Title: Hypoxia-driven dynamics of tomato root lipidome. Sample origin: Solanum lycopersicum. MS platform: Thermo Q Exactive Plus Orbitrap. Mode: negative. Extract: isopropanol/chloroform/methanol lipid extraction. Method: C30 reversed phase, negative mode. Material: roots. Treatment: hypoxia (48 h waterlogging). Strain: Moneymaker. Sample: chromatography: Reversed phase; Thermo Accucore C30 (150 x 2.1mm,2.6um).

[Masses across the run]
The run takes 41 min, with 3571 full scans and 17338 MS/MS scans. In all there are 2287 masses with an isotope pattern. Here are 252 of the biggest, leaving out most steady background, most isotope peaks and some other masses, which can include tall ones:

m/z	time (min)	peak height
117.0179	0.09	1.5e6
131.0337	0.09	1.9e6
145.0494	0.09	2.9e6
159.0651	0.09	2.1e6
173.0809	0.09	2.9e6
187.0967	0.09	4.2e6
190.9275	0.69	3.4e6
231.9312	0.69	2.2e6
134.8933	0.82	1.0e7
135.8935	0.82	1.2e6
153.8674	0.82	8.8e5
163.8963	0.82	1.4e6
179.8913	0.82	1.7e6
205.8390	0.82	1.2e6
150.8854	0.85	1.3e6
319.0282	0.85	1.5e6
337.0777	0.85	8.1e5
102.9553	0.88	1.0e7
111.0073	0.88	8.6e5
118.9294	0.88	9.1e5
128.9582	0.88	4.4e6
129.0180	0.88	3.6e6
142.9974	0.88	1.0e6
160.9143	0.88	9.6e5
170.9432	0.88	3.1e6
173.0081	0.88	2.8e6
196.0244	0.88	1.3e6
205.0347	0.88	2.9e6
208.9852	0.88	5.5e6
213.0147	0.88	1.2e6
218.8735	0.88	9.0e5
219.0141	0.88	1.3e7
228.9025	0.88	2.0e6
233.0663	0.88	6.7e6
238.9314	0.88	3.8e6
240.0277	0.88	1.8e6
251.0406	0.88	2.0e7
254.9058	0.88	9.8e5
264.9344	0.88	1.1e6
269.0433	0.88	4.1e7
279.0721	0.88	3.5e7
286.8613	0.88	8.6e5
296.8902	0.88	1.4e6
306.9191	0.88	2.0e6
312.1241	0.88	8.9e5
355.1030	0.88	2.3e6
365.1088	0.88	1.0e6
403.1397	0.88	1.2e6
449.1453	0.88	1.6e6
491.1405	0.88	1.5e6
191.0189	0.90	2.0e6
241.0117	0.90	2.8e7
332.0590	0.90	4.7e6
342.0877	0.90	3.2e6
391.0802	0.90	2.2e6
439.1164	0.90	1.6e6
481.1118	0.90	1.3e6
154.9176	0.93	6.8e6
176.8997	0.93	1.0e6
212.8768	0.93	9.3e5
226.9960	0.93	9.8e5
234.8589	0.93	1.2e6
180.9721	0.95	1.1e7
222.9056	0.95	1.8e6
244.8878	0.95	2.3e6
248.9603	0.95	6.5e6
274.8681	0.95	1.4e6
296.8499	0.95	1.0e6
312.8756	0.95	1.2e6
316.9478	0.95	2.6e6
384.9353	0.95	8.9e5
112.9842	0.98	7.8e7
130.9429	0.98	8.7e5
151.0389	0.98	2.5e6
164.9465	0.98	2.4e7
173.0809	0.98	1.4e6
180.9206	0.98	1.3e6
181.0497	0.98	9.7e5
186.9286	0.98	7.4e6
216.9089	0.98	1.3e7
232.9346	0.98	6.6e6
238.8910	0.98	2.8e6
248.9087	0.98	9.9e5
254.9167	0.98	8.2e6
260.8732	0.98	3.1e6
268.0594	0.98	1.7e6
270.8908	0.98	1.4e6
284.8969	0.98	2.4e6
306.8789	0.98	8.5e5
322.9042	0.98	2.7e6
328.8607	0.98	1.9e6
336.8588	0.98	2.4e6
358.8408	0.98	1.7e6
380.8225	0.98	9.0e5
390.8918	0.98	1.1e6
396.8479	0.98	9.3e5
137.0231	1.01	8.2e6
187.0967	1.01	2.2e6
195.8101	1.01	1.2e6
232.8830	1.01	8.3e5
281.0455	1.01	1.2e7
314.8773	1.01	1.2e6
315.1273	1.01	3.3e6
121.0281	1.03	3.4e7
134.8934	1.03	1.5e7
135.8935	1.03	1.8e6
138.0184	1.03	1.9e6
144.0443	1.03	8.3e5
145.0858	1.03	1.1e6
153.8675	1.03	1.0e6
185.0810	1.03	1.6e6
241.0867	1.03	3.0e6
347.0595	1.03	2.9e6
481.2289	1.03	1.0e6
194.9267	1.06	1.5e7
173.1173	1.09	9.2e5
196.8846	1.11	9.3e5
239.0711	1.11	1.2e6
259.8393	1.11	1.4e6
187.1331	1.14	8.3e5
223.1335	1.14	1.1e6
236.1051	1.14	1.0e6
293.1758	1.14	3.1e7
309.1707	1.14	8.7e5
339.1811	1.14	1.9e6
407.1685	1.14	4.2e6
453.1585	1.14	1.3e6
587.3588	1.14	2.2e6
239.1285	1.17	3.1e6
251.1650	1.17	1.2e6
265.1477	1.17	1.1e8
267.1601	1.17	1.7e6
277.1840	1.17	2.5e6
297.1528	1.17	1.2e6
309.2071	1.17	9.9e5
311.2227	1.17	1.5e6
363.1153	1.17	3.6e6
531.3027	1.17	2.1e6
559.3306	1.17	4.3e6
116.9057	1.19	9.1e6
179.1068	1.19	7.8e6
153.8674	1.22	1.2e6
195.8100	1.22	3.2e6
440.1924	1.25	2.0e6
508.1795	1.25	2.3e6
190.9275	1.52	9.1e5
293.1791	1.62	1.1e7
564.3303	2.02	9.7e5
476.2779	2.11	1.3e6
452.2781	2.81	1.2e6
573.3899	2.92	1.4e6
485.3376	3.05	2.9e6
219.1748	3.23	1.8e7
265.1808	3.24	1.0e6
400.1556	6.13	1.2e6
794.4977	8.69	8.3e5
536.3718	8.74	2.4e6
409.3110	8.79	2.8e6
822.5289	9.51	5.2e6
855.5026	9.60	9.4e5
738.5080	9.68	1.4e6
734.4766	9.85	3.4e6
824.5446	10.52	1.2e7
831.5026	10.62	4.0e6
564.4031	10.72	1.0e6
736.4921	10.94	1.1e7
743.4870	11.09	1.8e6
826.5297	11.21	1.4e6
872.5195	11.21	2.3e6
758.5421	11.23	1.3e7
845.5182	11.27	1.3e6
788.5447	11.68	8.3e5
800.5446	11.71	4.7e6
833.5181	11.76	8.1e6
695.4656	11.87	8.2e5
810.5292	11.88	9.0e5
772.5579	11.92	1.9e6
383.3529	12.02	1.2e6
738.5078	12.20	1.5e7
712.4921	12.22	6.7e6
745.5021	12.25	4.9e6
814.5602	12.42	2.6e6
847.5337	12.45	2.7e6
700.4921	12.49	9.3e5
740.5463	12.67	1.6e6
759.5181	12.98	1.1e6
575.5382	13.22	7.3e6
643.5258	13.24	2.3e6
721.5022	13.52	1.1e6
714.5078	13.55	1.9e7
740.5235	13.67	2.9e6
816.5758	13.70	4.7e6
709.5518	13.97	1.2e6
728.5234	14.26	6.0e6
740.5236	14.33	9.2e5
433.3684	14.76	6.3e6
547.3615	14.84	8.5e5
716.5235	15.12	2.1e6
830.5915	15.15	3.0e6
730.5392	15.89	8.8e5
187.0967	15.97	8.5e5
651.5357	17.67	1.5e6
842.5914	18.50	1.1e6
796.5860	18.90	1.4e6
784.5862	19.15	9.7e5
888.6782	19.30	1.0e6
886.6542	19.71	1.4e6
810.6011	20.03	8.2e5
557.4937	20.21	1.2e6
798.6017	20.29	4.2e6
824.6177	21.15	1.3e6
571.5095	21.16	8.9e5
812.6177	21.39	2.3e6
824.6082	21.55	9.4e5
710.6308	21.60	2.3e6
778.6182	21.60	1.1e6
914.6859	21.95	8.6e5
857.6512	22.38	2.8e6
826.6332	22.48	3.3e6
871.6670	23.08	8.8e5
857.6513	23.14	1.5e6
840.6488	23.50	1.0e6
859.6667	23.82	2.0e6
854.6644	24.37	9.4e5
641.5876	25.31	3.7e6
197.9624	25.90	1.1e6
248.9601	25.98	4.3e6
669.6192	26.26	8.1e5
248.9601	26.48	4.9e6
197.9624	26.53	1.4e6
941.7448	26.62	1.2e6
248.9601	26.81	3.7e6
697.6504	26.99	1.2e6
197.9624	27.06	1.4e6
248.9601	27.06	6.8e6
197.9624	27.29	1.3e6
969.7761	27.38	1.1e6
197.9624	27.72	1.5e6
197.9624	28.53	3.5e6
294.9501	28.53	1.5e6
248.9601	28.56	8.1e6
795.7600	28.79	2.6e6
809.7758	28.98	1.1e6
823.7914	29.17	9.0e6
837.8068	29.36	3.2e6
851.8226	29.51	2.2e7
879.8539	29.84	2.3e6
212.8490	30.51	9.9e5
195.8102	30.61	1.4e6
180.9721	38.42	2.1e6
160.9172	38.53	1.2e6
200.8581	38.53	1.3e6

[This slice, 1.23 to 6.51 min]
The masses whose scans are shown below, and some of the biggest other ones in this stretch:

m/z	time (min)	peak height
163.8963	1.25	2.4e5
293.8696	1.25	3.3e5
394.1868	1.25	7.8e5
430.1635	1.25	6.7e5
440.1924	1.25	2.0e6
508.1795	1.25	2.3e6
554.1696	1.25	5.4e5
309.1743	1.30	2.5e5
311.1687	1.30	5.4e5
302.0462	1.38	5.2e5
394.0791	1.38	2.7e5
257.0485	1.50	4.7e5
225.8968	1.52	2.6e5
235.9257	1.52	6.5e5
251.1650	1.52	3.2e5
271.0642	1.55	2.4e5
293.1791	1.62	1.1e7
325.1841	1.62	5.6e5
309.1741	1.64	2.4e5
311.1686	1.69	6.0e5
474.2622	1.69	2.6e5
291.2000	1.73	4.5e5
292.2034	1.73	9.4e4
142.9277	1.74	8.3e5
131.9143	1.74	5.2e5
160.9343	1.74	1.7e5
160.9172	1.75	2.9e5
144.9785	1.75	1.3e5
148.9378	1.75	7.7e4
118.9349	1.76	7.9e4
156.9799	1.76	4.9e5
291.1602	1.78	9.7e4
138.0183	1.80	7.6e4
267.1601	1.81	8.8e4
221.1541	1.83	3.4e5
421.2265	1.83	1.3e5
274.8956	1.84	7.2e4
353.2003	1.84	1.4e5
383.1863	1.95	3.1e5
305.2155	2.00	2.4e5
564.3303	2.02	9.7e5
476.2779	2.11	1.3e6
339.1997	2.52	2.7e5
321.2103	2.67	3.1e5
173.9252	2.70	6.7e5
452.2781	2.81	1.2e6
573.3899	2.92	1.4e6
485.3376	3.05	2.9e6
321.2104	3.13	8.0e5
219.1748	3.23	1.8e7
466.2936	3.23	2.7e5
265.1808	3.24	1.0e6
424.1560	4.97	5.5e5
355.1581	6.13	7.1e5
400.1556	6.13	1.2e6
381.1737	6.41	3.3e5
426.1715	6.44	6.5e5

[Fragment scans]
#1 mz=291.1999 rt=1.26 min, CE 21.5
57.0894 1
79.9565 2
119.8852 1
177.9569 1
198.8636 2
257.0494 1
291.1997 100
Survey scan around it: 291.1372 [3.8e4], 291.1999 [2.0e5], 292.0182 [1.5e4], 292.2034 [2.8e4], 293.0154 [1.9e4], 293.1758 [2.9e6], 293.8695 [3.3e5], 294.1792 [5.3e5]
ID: Ion formula C15H31O3S-; adduct and structure open. This scan alone may not settle the call.

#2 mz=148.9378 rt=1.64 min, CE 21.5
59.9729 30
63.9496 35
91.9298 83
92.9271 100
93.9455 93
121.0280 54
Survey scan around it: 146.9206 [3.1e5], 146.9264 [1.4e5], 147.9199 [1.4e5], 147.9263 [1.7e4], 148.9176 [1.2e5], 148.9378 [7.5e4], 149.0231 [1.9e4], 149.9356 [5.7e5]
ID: Reads as inorganic or metal-containing ion. The spectrum may be mixed.

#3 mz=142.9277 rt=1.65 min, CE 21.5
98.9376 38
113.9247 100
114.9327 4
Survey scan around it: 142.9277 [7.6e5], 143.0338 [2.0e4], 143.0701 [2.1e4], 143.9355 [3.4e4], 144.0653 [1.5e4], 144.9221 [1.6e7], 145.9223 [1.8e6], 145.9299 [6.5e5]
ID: Reads as inorganic or metal-containing ion.

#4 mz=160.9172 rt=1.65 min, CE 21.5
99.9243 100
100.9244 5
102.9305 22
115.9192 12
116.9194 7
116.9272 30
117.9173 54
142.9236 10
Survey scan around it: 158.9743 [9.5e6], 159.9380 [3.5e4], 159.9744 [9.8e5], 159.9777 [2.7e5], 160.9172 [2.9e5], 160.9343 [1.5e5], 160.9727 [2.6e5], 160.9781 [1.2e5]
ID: Reads as inorganic or metal-containing ion. The spectrum may be mixed.

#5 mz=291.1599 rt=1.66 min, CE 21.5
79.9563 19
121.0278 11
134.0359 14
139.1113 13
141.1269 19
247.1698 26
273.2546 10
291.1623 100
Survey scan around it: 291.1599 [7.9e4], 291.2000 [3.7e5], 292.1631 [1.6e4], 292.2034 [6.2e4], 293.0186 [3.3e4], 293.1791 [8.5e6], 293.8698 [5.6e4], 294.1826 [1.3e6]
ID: Best ion formula, uncertain: C17H23O4-. This scan alone may not settle the call. The spectrum may be mixed.

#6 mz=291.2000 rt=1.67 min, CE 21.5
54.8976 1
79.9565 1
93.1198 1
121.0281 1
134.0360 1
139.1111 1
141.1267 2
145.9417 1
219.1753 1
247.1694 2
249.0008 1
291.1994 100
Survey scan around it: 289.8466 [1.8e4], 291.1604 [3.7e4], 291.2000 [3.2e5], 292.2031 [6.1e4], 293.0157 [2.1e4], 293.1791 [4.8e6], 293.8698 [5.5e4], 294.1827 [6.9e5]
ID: Best ion formula, uncertain: C15H31O3S-.

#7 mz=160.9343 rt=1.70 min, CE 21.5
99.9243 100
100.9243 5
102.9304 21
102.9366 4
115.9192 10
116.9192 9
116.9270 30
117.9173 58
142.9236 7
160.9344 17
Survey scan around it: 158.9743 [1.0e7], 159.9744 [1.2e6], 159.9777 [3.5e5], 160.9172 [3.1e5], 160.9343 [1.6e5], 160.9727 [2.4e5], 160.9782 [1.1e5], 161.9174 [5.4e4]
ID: Reads as inorganic or metal-containing ion. The spectrum may be mixed.

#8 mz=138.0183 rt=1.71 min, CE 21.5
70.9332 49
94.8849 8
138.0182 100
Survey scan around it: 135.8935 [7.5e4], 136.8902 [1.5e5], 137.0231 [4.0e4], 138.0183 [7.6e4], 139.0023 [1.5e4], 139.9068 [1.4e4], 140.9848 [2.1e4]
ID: Reads as inorganic or metal-containing ion. This scan alone may not settle the call.

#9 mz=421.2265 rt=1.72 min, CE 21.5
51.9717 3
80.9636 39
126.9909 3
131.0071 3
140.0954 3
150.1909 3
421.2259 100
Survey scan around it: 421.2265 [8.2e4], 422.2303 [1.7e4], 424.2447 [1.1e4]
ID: Tentatively Docusate, CCCCC(CC)COC(=O)CC(C(=O)OCC(CC)CCCC)S(=O)(=O)O (C20H38O7S, [M-H]-).

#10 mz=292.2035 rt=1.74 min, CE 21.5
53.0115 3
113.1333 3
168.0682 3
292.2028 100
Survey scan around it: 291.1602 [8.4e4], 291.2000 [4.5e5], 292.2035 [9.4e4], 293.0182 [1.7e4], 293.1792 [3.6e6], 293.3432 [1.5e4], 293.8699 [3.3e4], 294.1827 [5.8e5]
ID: Best ion formula, uncertain: C15H31O3S-. The selected precursor is its M+1 isotope peak.

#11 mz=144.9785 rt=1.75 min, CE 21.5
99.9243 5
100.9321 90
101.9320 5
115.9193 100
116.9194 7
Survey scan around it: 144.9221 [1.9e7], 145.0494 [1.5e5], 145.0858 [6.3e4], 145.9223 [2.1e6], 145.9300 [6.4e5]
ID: Reads as inorganic or metal-containing ion. The spectrum may be mixed.

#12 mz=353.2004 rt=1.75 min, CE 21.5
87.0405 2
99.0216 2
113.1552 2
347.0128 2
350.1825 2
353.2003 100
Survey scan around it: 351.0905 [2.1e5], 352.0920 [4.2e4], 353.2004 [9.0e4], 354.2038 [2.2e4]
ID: Best ion formula, uncertain: C16H33O6S-. Another ion of the same compound would help confirm this.

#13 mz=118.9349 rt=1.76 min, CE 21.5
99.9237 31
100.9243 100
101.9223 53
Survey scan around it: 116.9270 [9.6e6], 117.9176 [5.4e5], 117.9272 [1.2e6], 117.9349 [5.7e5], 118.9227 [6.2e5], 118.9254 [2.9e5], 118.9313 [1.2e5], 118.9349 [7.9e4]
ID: Reads as inorganic or metal-containing ion. This scan alone may not settle the call. The spectrum may be mixed.

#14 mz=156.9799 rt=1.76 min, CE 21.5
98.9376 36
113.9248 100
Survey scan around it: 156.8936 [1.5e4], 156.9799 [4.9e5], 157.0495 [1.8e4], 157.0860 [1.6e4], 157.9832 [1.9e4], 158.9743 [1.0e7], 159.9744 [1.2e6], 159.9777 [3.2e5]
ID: Reads as inorganic or metal-containing ion.

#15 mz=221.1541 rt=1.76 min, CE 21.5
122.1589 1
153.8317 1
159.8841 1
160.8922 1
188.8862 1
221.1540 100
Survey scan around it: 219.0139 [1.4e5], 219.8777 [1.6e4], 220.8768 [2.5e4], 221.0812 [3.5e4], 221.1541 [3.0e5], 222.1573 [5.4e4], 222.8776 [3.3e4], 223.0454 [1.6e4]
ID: Reads as inorganic or metal-containing ion. This scan alone may not settle the call.

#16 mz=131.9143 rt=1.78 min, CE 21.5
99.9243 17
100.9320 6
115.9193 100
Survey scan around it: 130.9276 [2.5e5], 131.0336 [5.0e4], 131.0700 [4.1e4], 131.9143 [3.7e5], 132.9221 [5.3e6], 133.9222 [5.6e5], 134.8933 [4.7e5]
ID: Reads as inorganic or metal-containing ion. This scan alone may not settle the call.

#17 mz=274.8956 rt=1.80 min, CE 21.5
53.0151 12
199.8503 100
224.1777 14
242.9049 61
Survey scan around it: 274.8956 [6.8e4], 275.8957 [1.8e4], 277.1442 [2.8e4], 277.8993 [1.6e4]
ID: Reads as inorganic or metal-containing ion.

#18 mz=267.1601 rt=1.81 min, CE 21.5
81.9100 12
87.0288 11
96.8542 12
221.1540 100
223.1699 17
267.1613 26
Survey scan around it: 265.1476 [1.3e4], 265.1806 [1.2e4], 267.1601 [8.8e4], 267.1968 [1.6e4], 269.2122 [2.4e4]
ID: Ion formula C15H23O4-; adduct and structure open.
Assigned peaks:
- m/z 267.1613 C15H23O4- (precursor)
- m/z 223.1699 C14H23O2-
- m/z 221.1540 C14H21O2-

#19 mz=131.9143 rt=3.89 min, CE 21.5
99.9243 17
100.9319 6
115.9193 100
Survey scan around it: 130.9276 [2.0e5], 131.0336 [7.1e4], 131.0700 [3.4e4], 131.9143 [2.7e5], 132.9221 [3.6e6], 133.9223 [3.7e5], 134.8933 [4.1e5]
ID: Reads as inorganic or metal-containing ion. This scan alone may not settle the call.

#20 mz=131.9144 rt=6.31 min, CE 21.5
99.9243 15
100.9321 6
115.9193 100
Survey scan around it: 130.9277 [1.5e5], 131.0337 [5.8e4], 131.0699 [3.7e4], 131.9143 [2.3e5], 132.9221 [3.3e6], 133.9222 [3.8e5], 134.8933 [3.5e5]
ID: Reads as inorganic or metal-containing ion. This scan alone may not settle the call.

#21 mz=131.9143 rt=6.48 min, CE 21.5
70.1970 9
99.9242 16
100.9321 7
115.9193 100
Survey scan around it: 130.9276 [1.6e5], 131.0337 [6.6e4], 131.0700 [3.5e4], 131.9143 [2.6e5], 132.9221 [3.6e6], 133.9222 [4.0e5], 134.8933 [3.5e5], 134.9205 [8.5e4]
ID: Reads as inorganic or metal-containing ion. This scan alone may not settle the call.

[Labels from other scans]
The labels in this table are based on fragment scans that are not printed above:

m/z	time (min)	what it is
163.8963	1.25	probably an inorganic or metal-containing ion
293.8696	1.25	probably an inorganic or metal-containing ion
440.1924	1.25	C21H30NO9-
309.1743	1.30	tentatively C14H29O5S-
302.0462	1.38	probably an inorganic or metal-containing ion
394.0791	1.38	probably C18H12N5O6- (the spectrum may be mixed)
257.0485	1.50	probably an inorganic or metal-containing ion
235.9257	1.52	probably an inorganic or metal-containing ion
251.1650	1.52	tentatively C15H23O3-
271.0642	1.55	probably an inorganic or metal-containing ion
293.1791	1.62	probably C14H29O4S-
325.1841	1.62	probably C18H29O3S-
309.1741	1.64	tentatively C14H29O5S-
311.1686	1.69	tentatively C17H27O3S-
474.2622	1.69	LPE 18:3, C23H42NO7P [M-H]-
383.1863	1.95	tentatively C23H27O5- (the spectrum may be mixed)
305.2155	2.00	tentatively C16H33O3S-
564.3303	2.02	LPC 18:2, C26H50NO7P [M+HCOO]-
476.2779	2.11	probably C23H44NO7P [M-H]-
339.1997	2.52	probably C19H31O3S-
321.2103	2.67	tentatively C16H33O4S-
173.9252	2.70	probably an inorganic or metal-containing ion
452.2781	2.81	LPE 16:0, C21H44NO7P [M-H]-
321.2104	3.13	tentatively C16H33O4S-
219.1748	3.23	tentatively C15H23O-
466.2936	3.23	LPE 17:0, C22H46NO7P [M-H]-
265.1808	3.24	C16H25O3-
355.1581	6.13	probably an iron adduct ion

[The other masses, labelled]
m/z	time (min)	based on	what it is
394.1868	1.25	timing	probably [M-H]- of the molecule that gives 440.1924 (C20H29NO7)
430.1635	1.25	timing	probably [M+Cl]- of the molecule that gives 440.1924 (C20H29NO7)
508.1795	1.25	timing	probably [M+HCOO+HCOONa]- of the molecule that gives 440.1924 (C20H29NO7)
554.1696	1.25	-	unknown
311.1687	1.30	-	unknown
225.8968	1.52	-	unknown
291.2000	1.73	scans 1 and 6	probably C15H31O3S-
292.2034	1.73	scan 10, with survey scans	probably an isotope peak of 291.2000
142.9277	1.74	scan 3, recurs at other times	probably an inorganic or metal-containing ion (perhaps background, or a peak's tail)
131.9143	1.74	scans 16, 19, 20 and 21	probably an inorganic or metal-containing ion
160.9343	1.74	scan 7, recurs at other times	probably an inorganic or metal-containing ion (perhaps background, or a peak's tail)
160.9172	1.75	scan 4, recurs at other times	probably an inorganic or metal-containing ion (perhaps background, or a peak's tail)
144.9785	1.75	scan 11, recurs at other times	probably an inorganic or metal-containing ion (perhaps background, or a peak's tail)
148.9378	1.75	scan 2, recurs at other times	probably an inorganic or metal-containing ion (perhaps background, or a peak's tail)
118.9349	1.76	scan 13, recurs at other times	probably an inorganic or metal-containing ion (perhaps background, or a peak's tail)
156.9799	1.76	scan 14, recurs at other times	probably an inorganic or metal-containing ion (perhaps background, or a peak's tail)
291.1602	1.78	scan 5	tentatively C17H23O4- (the spectrum may be mixed)
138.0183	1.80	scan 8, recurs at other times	probably an inorganic or metal-containing ion (perhaps background, or a peak's tail)
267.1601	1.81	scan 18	C15H23O4-
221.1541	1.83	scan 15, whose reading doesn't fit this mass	unknown
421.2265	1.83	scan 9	tentatively Docusate, C20H38O7S [M-H]-, usually a lab contaminant
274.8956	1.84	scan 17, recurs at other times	probably an inorganic or metal-containing ion (perhaps background, or a peak's tail)
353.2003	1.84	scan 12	tentatively C16H33O6S-
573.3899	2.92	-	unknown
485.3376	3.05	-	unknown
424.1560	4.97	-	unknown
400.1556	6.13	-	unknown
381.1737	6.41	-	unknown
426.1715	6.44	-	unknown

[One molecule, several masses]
- At 1.25 min, 4 masses probably come from one molecule, C20H29NO7: 440.1924 [M+HCOO]-, 394.1868 [M-H]-, 430.1635 [M+Cl]- and 508.1795 [M+HCOO+HCOONa]-.